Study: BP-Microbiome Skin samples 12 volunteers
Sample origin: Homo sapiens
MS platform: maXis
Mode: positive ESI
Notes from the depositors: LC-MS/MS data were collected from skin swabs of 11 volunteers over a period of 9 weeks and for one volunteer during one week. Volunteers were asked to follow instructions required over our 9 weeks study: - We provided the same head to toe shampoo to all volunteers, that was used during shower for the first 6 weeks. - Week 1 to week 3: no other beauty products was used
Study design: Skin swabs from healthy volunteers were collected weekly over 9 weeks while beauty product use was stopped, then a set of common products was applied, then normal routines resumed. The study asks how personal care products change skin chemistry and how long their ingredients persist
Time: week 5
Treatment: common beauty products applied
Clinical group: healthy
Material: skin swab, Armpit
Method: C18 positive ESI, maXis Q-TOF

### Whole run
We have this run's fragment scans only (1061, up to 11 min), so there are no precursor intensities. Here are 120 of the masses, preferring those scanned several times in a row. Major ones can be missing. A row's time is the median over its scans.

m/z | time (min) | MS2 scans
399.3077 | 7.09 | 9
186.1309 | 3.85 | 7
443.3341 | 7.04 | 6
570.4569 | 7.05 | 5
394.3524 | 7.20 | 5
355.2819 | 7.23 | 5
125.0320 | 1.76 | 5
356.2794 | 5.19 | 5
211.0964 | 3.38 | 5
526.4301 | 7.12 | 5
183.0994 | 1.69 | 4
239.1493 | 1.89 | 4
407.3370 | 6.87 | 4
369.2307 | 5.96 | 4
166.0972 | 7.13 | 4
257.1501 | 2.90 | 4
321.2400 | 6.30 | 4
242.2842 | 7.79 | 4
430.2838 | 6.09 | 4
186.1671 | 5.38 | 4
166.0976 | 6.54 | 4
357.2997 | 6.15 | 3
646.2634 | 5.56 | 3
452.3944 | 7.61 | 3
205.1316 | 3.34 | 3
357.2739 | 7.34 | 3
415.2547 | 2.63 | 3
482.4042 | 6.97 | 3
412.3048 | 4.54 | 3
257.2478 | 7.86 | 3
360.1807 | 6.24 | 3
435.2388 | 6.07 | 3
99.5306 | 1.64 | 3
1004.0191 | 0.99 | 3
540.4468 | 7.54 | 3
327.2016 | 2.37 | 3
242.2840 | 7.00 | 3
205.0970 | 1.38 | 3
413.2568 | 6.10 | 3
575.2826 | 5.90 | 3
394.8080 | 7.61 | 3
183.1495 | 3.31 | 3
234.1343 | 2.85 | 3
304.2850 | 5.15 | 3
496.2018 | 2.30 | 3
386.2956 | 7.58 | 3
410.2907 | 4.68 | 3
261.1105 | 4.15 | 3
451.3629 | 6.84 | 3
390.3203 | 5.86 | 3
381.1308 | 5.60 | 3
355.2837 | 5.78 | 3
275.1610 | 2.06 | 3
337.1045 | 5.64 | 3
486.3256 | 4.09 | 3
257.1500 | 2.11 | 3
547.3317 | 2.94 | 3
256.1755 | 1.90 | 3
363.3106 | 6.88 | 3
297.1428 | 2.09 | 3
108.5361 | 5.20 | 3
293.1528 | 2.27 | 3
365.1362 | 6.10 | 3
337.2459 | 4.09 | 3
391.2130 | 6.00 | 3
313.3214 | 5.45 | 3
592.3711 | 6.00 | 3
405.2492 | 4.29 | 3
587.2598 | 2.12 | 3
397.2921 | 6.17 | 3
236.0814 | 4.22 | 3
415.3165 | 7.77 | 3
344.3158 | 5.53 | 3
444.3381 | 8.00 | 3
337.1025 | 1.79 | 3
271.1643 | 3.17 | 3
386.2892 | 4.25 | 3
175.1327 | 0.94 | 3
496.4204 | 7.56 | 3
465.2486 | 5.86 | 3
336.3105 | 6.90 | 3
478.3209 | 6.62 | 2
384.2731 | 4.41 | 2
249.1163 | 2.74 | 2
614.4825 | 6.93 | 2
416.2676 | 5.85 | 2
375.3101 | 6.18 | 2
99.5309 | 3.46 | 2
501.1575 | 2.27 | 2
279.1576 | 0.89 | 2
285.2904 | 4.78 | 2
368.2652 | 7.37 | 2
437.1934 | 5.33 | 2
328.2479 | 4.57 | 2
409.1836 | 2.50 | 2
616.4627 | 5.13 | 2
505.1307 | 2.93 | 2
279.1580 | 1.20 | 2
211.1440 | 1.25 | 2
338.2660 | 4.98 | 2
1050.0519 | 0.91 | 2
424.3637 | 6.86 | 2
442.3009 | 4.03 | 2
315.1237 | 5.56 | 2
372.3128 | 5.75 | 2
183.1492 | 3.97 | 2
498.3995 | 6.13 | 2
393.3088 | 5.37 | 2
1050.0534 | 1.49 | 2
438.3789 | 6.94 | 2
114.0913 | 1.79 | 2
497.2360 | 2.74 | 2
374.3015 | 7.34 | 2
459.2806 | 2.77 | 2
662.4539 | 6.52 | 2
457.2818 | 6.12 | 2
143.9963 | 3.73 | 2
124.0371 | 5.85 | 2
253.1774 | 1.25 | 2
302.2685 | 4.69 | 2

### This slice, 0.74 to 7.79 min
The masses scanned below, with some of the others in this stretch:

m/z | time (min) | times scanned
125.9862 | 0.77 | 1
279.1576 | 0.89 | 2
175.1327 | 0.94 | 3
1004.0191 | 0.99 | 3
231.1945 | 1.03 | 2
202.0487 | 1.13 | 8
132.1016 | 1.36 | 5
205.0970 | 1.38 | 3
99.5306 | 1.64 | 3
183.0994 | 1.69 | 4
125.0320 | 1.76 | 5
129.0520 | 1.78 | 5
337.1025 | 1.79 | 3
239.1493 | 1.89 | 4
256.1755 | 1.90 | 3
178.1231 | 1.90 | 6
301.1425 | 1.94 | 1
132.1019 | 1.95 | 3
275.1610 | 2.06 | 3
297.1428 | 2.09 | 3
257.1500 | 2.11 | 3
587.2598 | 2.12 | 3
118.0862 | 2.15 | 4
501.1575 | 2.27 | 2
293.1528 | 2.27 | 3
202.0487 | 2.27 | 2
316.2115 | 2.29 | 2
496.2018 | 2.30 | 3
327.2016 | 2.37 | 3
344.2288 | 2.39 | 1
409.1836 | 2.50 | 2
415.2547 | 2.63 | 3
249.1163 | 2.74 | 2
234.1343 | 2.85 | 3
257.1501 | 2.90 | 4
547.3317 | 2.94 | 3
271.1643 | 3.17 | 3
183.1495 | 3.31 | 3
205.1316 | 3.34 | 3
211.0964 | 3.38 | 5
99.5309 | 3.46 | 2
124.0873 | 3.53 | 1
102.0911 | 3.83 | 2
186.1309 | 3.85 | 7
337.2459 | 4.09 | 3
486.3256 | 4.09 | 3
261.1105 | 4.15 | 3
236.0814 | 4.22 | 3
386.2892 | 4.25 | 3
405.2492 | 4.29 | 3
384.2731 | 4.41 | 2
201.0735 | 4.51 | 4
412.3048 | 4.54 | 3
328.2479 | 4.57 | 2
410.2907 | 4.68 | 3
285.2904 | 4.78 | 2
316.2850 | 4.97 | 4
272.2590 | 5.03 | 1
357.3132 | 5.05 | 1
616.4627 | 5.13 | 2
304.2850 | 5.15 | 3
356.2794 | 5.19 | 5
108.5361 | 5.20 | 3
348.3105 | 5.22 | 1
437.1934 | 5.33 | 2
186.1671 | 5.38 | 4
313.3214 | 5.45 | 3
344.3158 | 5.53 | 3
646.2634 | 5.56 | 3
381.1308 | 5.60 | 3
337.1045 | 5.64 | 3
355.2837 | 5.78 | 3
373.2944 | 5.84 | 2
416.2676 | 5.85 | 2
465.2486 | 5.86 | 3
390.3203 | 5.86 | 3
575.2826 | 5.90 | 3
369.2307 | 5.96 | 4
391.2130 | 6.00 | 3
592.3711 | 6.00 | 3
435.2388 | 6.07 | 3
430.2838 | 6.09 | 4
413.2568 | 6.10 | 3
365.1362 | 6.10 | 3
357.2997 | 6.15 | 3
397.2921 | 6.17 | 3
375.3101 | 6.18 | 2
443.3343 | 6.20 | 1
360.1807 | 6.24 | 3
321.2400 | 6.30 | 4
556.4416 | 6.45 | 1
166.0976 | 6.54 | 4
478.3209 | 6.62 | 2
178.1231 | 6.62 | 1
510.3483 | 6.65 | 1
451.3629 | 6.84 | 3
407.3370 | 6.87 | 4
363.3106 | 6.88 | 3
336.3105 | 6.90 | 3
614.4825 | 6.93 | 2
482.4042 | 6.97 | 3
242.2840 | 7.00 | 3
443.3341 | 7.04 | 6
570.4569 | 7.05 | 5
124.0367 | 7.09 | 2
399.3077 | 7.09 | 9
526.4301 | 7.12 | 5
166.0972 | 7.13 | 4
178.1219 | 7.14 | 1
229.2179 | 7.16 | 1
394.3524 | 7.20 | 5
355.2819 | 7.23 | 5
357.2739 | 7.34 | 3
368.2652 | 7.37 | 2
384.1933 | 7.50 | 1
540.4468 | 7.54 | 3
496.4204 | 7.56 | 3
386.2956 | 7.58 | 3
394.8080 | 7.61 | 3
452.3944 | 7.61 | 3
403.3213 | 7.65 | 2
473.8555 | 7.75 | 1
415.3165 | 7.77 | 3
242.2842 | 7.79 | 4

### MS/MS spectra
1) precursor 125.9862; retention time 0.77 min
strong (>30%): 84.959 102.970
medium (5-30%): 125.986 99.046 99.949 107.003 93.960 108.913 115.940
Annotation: Reads as inorganic or metal-containing ion. Confidence 0.80.

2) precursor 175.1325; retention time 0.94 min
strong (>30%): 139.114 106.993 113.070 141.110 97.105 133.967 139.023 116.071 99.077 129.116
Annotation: Tentative composition C9H19O3+. This scan alone may not settle the call. Some main peaks are unassigned, so the spectrum may be mixed.

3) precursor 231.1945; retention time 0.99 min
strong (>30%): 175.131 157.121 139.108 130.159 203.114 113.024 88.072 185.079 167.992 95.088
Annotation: Precursor loses C4H8 to 175.131.

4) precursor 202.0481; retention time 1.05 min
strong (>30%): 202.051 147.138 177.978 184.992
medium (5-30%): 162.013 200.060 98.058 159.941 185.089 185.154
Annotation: Unassigned.

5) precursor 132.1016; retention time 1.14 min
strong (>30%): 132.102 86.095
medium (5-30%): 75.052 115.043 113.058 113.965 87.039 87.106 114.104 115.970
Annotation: C6H14NO2+; most likely C6H13NO2 as [M+H]+. No structure assigned. Confidence 0.96. Class: Carboxylic acids and derivatives.
Ranked candidates for C6H13NO2 [M+H]+: Leucine, CC(C)CC(N)C(=O)O: 18%; Isoleucine, CCC(C)C(N)C(=O)O: 4%; something else: 78%

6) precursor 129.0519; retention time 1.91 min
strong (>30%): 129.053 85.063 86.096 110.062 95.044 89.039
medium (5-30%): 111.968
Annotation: Precursor loses CO2 to 85.063.

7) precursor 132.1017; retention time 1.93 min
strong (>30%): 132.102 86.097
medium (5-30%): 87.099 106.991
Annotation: C6H14NO2+; most likely C6H13NO2 as [M+H]+. No structure assigned. Confidence 0.93. Class: Carboxylic acids and derivatives.

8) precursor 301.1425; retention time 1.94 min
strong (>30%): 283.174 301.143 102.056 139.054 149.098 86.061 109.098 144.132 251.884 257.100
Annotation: Tentative composition C16H22NaO4+. This ion alone may not settle the call. Some main peaks are unassigned, so the spectrum may be mixed.

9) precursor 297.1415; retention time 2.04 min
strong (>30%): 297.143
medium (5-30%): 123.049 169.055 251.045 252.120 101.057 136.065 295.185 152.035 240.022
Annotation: Precursor loses CH3NO to 252.120. Tentative composition C12H22N2NaO5+. This scan alone may not settle the call.

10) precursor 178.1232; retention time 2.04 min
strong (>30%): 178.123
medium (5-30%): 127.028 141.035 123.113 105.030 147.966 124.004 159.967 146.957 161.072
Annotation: Tentative composition C11H16NO+. This scan alone may not settle the call. Some main peaks are unassigned, so the spectrum may be mixed.

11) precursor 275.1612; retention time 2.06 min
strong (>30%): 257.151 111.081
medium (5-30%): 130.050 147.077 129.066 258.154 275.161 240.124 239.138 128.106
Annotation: Fragments: 257.151 C12H21N2O4+, 111.081 C7H11O+. C12H23N2O5+; most likely C12H22N2O5 as [M+H]+. No structure assigned. Confidence 0.95. Class: Carboxylic acids and derivatives.

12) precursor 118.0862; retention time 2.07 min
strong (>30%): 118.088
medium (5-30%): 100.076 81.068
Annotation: Precursor loses H2O to 100.076. Composition C5H12NO2+; not identified further. This scan alone may not settle the call. Confidence 0.93.

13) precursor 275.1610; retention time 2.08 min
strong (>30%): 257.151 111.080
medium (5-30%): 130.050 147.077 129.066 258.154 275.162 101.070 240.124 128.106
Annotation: Fragments: 257.151 C12H21N2O4+, 147.077 C5H11N2O3+, 130.050 C5H8NO3+, 129.066 C5H9N2O2+, 111.080 C7H11O+, 101.070 C4H9N2O+. C12H23N2O5+; most likely C12H22N2O5 as [M+H]+. No structure assigned. Confidence 0.96. Class: Carboxylic acids and derivatives.

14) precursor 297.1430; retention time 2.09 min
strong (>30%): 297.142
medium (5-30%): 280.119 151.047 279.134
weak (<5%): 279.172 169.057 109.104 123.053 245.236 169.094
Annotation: Appears at about the same time as scan 11, and the two masses fit one molecule, C12H22N2O5, as [M+H]+ there and [M+Na]+ here. So this ion is probably C12H22N2NaO5+.

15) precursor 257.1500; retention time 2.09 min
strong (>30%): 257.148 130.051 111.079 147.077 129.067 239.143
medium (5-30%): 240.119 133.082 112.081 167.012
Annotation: Fragments: 147.077 C5H11N2O3+, 129.067 C5H9N2O2+, 111.079 C7H11O+. C12H21N2O4+; most likely C12H20N2O4 as [M+H]+. No structure assigned.

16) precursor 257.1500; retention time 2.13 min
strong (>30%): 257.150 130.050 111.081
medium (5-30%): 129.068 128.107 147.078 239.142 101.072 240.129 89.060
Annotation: Precursor loses C5H7NO3 to 128.107. Peaks explained: 130.050 C5H8NO3+, 128.107 C7H14NO+, 111.081 C7H11O+, 101.072 C4H9N2O+, 89.060 C4H9O2+. C12H21N2O4+; most likely C12H20N2O4 as [M+H]+. No structure assigned.

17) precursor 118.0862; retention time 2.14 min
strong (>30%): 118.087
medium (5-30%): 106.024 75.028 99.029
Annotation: Tentative composition C5H12NO2+.

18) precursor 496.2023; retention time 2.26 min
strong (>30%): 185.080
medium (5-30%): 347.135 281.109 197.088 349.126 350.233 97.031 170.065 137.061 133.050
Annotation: Assigned product ions: 349.126 C18H21O7+, 347.135 C15H23O9+, 185.080 C9H13O4+, 170.065 C4H12NO6+, 133.050 C5H9O4+. C20H34NO13+; most likely C20H30O13 as [M+NH4]+. No structure assigned. Confidence 0.86.

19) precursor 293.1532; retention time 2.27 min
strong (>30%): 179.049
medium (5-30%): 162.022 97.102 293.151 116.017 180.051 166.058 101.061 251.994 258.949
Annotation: Assigned ions: 179.049 C5H11N2O3S+, 162.022 C5H8NO3S+, 97.102 C7H13+. Tentatively S-(1-hydroxy-3-methylhexan-3-yl)-cysteinylglycine, CCCC(C)(CCO)SCC(N)C(=O)NCC(=O)O or a related isomer (C12H24N2O4S, [M+H]+). Confidence 0.68. Class: Carboxylic acids and derivatives.

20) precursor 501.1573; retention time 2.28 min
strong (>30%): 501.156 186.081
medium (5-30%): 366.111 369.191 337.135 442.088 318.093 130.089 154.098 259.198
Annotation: Elutes with scan 18, and the two masses fit one molecule, C20H30O13, as [M+NH4]+ there and [M+Na]+ here. That would make the ion C20H30NaO13+.

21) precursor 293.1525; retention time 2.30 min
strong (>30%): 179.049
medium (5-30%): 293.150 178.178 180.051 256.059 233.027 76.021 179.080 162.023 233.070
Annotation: Assigned ions: 179.080 C9H11N2O2+, 179.049 C5H11N2O3S+, 162.023 C5H8NO3S+, 76.021 C2H6NS+. C12H25N2O4S+; most likely C12H24N2O4S as [M+H]+. No structure assigned. Confidence 0.75.
Ranked candidates for C12H24N2O4S [M+H]+: S-(1-hydroxy-3-methylhexan-3-yl)-cysteinylglycine, CCCC(C)(CCO)SCC(N)C(=O)NCC(=O)O: 38%; something else: 62%

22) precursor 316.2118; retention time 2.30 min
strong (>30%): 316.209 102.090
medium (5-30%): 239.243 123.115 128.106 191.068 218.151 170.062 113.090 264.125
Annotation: Tentative composition C16H30NO5+. This spectrum alone may not be enough to confirm it.

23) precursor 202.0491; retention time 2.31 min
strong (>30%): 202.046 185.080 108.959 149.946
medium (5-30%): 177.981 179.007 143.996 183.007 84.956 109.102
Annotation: Unknown.

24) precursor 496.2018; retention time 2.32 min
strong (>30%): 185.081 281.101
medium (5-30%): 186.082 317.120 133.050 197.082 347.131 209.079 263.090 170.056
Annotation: Fragment formulas: 347.131 C15H23O9+, 209.079 C11H13O4+, 185.081 C9H13O4+, 133.050 C5H9O4+. C20H34NO13+; most likely C20H30O13 as [M+NH4]+. No structure assigned. Confidence 0.95.
Ranked candidates for C20H30O13 [M+NH4]+: COc1cc(OC2OC(COC3OCC(O)C(O)C3O)C(O)C(O)C2O)cc(OC)c1OC: 12%; COc1cc(OC2OC(COC3OC(CO)C(O)C3O)C(O)C(O)C2O)cc(OC)c1OC: 10%; Kelampayoside A, COc1cc(OC2OC(COC3OCC(O)(CO)C3O)C(O)C(O)C2O)cc(OC)c1OC: 7%; something else: 71%

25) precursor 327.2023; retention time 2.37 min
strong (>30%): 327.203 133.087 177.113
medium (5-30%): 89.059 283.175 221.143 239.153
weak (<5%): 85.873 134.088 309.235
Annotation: Likely heptaethylene glycol, OCCOCCOCCOCCOCCOCCOCCO (C14H30O8, [M+H]+). This scan alone may not settle the call. Confidence 0.83.
Ranked candidates for C14H30O8 [M+H]+: heptaethylene glycol, OCCOCCOCCOCCOCCOCCOCCO: 83%; something else: 17%

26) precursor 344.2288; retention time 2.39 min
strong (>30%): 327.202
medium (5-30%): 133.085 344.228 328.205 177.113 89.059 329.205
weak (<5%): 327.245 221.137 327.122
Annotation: Appears at about the same time as scan 25, and the two masses fit one molecule, C14H30O8, as [M+H]+ there and [M+NH4]+ here. Precursor loses NH3 to 327.202. [M+NH4]+ of C14H30O8; best candidate, uncertain: heptaethylene glycol, OCCOCCOCCOCCOCCOCCOCCO. This ion alone may not settle the call. Confidence 0.51.

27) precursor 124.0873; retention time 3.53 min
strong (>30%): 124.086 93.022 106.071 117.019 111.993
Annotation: Tentative composition C6H10N3+.

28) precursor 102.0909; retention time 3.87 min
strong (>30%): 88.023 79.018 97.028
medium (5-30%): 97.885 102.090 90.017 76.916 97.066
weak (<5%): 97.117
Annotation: No confident match or formula.

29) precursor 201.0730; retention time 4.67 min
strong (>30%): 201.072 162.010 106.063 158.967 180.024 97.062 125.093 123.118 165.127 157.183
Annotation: No confident match or formula.

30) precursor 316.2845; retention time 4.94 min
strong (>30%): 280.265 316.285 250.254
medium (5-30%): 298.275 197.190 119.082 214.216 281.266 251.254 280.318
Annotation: Peaks explained: 298.275 C18H36NO2+, 280.265 C18H34NO+, 250.254 C17H32N+, 197.190 C13H25O+. Composition C18H38NO3+; not identified further. Confidence 0.95.
Ranked candidates: FA 18:1+1O, CCCCCCCCC1OC1CCCCCCCC(=O)O as [M+NH4]+: 18%; Prosopine, CC(O)CCCCCCCCCCC1CCC(O)C(CO)N1 as [M+H]+: 8%; something else: 74%

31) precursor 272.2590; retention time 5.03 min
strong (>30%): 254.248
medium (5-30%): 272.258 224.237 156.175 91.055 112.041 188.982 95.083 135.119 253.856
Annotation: Peaks explained: 254.248 C16H32NO+, 224.237 C15H30N+, 156.175 C10H22N+, 91.055 C7H7+. Composition C16H34NO2+; not identified further. Confidence 0.98.

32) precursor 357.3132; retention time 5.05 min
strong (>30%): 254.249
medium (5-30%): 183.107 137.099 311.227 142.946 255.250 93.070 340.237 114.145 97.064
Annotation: Tentative formulas, best first: C20H41N2O3+ 0.09.

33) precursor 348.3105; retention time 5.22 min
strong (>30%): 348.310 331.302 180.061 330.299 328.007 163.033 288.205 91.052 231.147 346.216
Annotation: Precursor loses H2O to 330.299. Tentative composition C19H42NO4+. This ion alone may not settle the call. Some main peaks are unassigned, so the spectrum may be mixed.

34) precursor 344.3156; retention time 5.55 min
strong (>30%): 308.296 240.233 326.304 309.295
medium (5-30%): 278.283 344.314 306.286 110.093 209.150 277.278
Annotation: Fragment formulas: 326.304 C20H40NO2+, 308.296 C20H38NO+, 240.233 C15H30NO+. Composition C20H42NO3+; not identified further. Confidence 0.98.

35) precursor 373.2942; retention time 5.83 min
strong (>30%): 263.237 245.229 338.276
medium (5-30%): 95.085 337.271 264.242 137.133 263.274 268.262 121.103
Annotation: Assigned product ions: 337.271 C21H37O3+, 263.274 C19H35+, 263.237 C18H31O+, 137.133 C10H17+, 95.085 C7H11+. Composition C21H41O5+; not identified further. Confidence 0.94.

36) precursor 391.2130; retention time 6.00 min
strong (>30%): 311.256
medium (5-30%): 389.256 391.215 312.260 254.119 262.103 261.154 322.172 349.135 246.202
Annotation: Precursor loses SO3 to 311.256. Tentative composition C17H36NaO6S+. This scan alone may not settle the call. Confidence 0.70.
Ranked candidates for C17H36O6S [M+Na]+: 2-(2-tridecoxyethoxy)ethyl hydrogen sulfate, CCCCCCCCCCCCCOCCOCCOS(=O)(=O)O: 26%; something else: 74%

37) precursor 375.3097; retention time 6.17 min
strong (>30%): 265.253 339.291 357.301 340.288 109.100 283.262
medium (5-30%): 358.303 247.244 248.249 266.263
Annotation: Tentative composition C21H43O5+. Confidence 0.62.

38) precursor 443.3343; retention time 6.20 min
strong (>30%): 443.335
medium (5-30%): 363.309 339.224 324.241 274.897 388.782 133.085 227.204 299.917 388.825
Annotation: No annotation.

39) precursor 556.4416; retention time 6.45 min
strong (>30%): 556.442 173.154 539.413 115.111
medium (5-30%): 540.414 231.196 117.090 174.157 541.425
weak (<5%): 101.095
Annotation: Fragments: 539.413 C28H59O9+, 173.154 C10H21O2+, 115.111 C7H15O+. Composition C28H62NO9+; not identified further. Confidence 0.99. Class: Organooxygen compounds.

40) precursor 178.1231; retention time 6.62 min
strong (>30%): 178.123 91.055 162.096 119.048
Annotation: Peaks explained: 119.048 C8H7O+, 91.055 C7H7+. Composition C11H16NO+; not identified further. Confidence 0.98.

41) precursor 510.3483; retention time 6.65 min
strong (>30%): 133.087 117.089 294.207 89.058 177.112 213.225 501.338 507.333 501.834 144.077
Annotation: No confident match or formula.

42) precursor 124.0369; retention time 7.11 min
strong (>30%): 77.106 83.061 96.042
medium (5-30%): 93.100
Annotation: Precursor loses CO to 96.042. Tentative composition C4H7NNaO2+.

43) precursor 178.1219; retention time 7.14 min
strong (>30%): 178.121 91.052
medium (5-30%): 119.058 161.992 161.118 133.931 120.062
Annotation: Tentative composition C11H16NO+. This scan alone may not settle the call.

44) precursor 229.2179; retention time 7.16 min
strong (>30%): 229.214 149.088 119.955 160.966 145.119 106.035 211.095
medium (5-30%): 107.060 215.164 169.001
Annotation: Tentative composition C14H29O2+. This scan alone may not settle the call. Some main peaks are unassigned, so the spectrum may be mixed.

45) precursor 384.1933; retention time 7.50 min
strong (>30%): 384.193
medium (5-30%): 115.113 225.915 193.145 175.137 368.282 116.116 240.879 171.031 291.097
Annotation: Composition C24H27NNaO2+; not identified further. This ion alone may not settle the call. Some main peaks are unassigned, so the spectrum may be mixed.

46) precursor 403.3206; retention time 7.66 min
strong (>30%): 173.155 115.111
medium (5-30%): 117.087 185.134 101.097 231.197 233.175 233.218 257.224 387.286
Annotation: Tentative formulas, best first: C26H43O3+ 0.65. If C26H43O3+: fragments: 387.286 C25H39O3+, 257.224 C19H29+, 231.197 C13H27O3+, 173.155 C10H21O2+, 115.111 C7H15O+, 101.097 C6H13O+.

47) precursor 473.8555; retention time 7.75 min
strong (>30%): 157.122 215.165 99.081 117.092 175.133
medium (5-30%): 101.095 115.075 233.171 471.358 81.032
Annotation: By mass alone: 117.092 C6H13O2+, 99.081 C6H11O+.

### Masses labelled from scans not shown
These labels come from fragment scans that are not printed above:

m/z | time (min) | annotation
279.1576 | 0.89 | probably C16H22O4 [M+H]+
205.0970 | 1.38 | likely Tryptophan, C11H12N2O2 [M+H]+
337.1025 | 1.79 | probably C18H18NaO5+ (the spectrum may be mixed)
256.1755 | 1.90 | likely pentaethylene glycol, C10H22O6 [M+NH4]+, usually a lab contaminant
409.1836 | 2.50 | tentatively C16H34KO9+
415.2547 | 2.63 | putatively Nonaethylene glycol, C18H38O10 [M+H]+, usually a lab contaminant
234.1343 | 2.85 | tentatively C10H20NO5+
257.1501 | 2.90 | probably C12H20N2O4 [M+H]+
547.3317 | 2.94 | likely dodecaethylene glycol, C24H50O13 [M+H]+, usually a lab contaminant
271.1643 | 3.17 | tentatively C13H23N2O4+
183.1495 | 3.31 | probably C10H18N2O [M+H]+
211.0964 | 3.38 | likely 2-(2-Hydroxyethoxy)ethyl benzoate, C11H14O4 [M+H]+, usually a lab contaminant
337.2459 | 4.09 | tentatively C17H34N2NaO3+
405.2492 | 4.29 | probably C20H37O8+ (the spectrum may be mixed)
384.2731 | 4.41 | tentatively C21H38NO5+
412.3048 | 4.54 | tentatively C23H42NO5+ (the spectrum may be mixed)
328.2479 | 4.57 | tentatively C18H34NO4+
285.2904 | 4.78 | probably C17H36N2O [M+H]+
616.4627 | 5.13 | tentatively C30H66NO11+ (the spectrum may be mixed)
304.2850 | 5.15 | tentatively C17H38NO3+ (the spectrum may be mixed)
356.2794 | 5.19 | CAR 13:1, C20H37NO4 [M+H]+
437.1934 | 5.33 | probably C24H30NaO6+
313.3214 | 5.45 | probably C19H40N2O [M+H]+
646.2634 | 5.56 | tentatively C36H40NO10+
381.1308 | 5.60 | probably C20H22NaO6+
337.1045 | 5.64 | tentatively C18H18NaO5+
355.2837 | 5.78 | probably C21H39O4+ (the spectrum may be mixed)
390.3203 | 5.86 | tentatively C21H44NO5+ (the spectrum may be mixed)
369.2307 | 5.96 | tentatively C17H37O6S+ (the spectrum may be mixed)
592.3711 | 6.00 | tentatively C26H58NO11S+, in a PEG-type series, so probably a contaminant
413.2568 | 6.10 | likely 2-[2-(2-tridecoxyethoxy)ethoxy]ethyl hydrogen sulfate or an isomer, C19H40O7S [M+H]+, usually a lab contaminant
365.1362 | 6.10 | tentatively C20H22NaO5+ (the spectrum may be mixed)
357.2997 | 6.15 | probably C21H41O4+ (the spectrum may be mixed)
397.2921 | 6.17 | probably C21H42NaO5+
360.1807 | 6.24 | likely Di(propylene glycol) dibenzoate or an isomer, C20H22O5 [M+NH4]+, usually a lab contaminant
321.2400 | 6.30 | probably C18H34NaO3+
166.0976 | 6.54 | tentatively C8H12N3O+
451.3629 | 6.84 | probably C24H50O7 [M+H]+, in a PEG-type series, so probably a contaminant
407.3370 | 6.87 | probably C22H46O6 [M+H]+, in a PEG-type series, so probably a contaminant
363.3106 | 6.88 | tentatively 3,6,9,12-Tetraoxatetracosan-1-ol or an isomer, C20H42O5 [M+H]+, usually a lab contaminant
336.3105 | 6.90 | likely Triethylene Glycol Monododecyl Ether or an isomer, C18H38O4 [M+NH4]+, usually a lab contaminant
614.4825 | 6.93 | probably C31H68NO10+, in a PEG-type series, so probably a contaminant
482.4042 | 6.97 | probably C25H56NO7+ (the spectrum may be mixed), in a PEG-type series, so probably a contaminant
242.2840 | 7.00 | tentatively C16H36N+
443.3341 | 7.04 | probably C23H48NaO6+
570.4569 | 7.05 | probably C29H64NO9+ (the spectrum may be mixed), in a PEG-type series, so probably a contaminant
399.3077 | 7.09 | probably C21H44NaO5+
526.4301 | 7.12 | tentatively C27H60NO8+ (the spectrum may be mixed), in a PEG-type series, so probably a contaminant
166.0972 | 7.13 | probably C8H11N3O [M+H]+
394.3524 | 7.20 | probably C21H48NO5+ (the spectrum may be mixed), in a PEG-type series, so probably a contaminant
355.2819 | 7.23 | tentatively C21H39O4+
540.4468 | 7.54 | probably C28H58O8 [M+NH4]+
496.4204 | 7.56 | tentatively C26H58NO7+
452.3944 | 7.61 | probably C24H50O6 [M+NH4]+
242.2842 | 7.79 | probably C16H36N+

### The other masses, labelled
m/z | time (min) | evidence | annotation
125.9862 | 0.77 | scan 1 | probably an inorganic or metal-containing ion
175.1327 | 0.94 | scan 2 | tentatively C9H19O3+ (the spectrum may be mixed)
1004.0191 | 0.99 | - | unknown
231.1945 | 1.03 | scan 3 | unknown
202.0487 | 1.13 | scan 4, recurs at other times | unknown (perhaps background, or a peak's tail)
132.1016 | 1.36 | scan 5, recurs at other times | probably C6H13NO2 [M+H]+ (perhaps background, or a peak's tail)
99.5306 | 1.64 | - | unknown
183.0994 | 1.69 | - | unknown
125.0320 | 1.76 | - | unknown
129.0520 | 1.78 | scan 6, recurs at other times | unknown (perhaps background, or a peak's tail)
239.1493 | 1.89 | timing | probably [M+H]+ of the molecule that gives 256.1755 (likely pentaethylene glycol), usually a lab contaminant
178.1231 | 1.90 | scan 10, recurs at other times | tentatively C11H16NO+ (the spectrum may be mixed) (perhaps background, or a peak's tail)
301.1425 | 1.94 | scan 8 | tentatively C16H22NaO4+ (the spectrum may be mixed)
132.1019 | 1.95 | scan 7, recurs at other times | probably C6H13NO2 [M+H]+ (perhaps background, or a peak's tail)
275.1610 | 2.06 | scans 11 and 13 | probably C12H22N2O5 [M+H]+
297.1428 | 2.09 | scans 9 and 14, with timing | probably [M+Na]+ of the molecule that gives 275.1610 (C12H22N2O5)
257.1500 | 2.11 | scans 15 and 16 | probably C12H20N2O4 [M+H]+
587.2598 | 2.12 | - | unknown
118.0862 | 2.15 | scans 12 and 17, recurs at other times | probably C5H12NO2+ (perhaps background, or a peak's tail)
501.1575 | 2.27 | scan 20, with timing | probably [M+Na]+ of the molecule that gives 496.2018 (C20H30O13)
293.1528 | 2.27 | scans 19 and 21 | tentatively S-(1-hydroxy-3-methylhexan-3-yl)-cysteinylglycine or an isomer, C12H24N2O4S [M+H]+
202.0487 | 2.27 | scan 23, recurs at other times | unknown (perhaps background, or a peak's tail)
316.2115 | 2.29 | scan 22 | tentatively C16H30NO5+
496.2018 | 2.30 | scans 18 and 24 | probably C20H30O13 [M+NH4]+
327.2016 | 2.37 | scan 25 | likely heptaethylene glycol, C14H30O8 [M+H]+, usually a lab contaminant
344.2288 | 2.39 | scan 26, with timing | probably [M+NH4]+ of the molecule that gives 327.2016 (likely heptaethylene glycol), usually a lab contaminant
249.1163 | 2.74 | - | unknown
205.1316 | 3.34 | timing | probably [M+Na]+ of the molecule that gives 183.1495 (C10H18N2O)
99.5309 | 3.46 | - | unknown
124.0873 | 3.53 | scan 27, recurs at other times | tentatively C6H10N3+ (perhaps background, or a peak's tail)
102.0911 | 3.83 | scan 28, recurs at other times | unknown (perhaps background, or a peak's tail)
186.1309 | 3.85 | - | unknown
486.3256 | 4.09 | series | probably a PEG-type polymer or detergent, in a series 44.026 Da apart in neutral mass
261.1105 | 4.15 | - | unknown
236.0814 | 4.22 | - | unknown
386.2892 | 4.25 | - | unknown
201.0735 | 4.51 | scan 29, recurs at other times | unknown (perhaps background, or a peak's tail)
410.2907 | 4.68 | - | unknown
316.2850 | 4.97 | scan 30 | C18H38NO3+
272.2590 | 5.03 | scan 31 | C16H34NO2+
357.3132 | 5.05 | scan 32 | unknown
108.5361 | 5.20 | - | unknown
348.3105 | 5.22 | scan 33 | tentatively C19H42NO4+ (the spectrum may be mixed)
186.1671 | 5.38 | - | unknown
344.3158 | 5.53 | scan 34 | C20H42NO3+
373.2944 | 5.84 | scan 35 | C21H41O5+
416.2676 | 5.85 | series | probably a PEG-type polymer or detergent, in a series 44.026 Da apart in neutral mass
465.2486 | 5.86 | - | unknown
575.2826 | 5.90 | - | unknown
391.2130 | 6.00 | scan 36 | tentatively C17H36NaO6S+
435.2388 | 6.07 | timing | probably [M+Na]+ of the molecule that gives 413.2568 (C19H40O7S), usually a lab contaminant
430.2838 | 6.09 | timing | probably [M+NH4]+ of the molecule that gives 413.2568 (C19H40O7S), usually a lab contaminant
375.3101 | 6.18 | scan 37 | tentatively C21H43O5+
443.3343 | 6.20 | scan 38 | unknown
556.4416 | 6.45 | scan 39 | C28H62NO9+
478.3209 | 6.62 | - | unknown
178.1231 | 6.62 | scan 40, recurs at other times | C11H16NO+ (perhaps background, or a peak's tail)
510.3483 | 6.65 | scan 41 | unknown
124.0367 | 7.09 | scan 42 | tentatively C4H7NNaO2+
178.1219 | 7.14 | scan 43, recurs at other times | tentatively C11H16NO+ (perhaps background, or a peak's tail)
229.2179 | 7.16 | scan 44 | tentatively C14H29O2+ (the spectrum may be mixed)
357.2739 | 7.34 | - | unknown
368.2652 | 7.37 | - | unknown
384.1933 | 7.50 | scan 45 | probably C24H27NNaO2+ (the spectrum may be mixed)
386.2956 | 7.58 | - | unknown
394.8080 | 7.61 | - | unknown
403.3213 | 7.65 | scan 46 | unknown
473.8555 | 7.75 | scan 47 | unknown
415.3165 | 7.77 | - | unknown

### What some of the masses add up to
- At 1.90 min, 2 masses probably come from one molecule, likely pentaethylene glycol (C10H22O6), usually a lab contaminant: 256.1755 [M+NH4]+ and 239.1493 [M+H]+.
- At 2.06 min, 2 masses probably come from one molecule, C12H22N2O5: 275.1610 [M+H]+ and 297.1428 [M+Na]+.
- At 2.30 min, 2 masses probably come from one molecule, C20H30O13: 496.2018 [M+NH4]+ and 501.1575 [M+Na]+.
- At 2.37 min, 2 masses probably come from one molecule, likely heptaethylene glycol (C14H30O8), usually a lab contaminant: 327.2016 [M+H]+ and 344.2288 [M+NH4]+.
- At 3.31 min, 2 masses probably come from one molecule, C10H18N2O: 183.1495 [M+H]+ and 205.1316 [M+Na]+.
- At 6.10 min, 3 masses probably come from one molecule, likely 2-[2-(2-tridecoxyethoxy)ethoxy]ethyl hydrogen sulfate or an isomer (C19H40O7S), usually a lab contaminant: 413.2568 [M+H]+, 435.2388 [M+Na]+ and 430.2838 [M+NH4]+.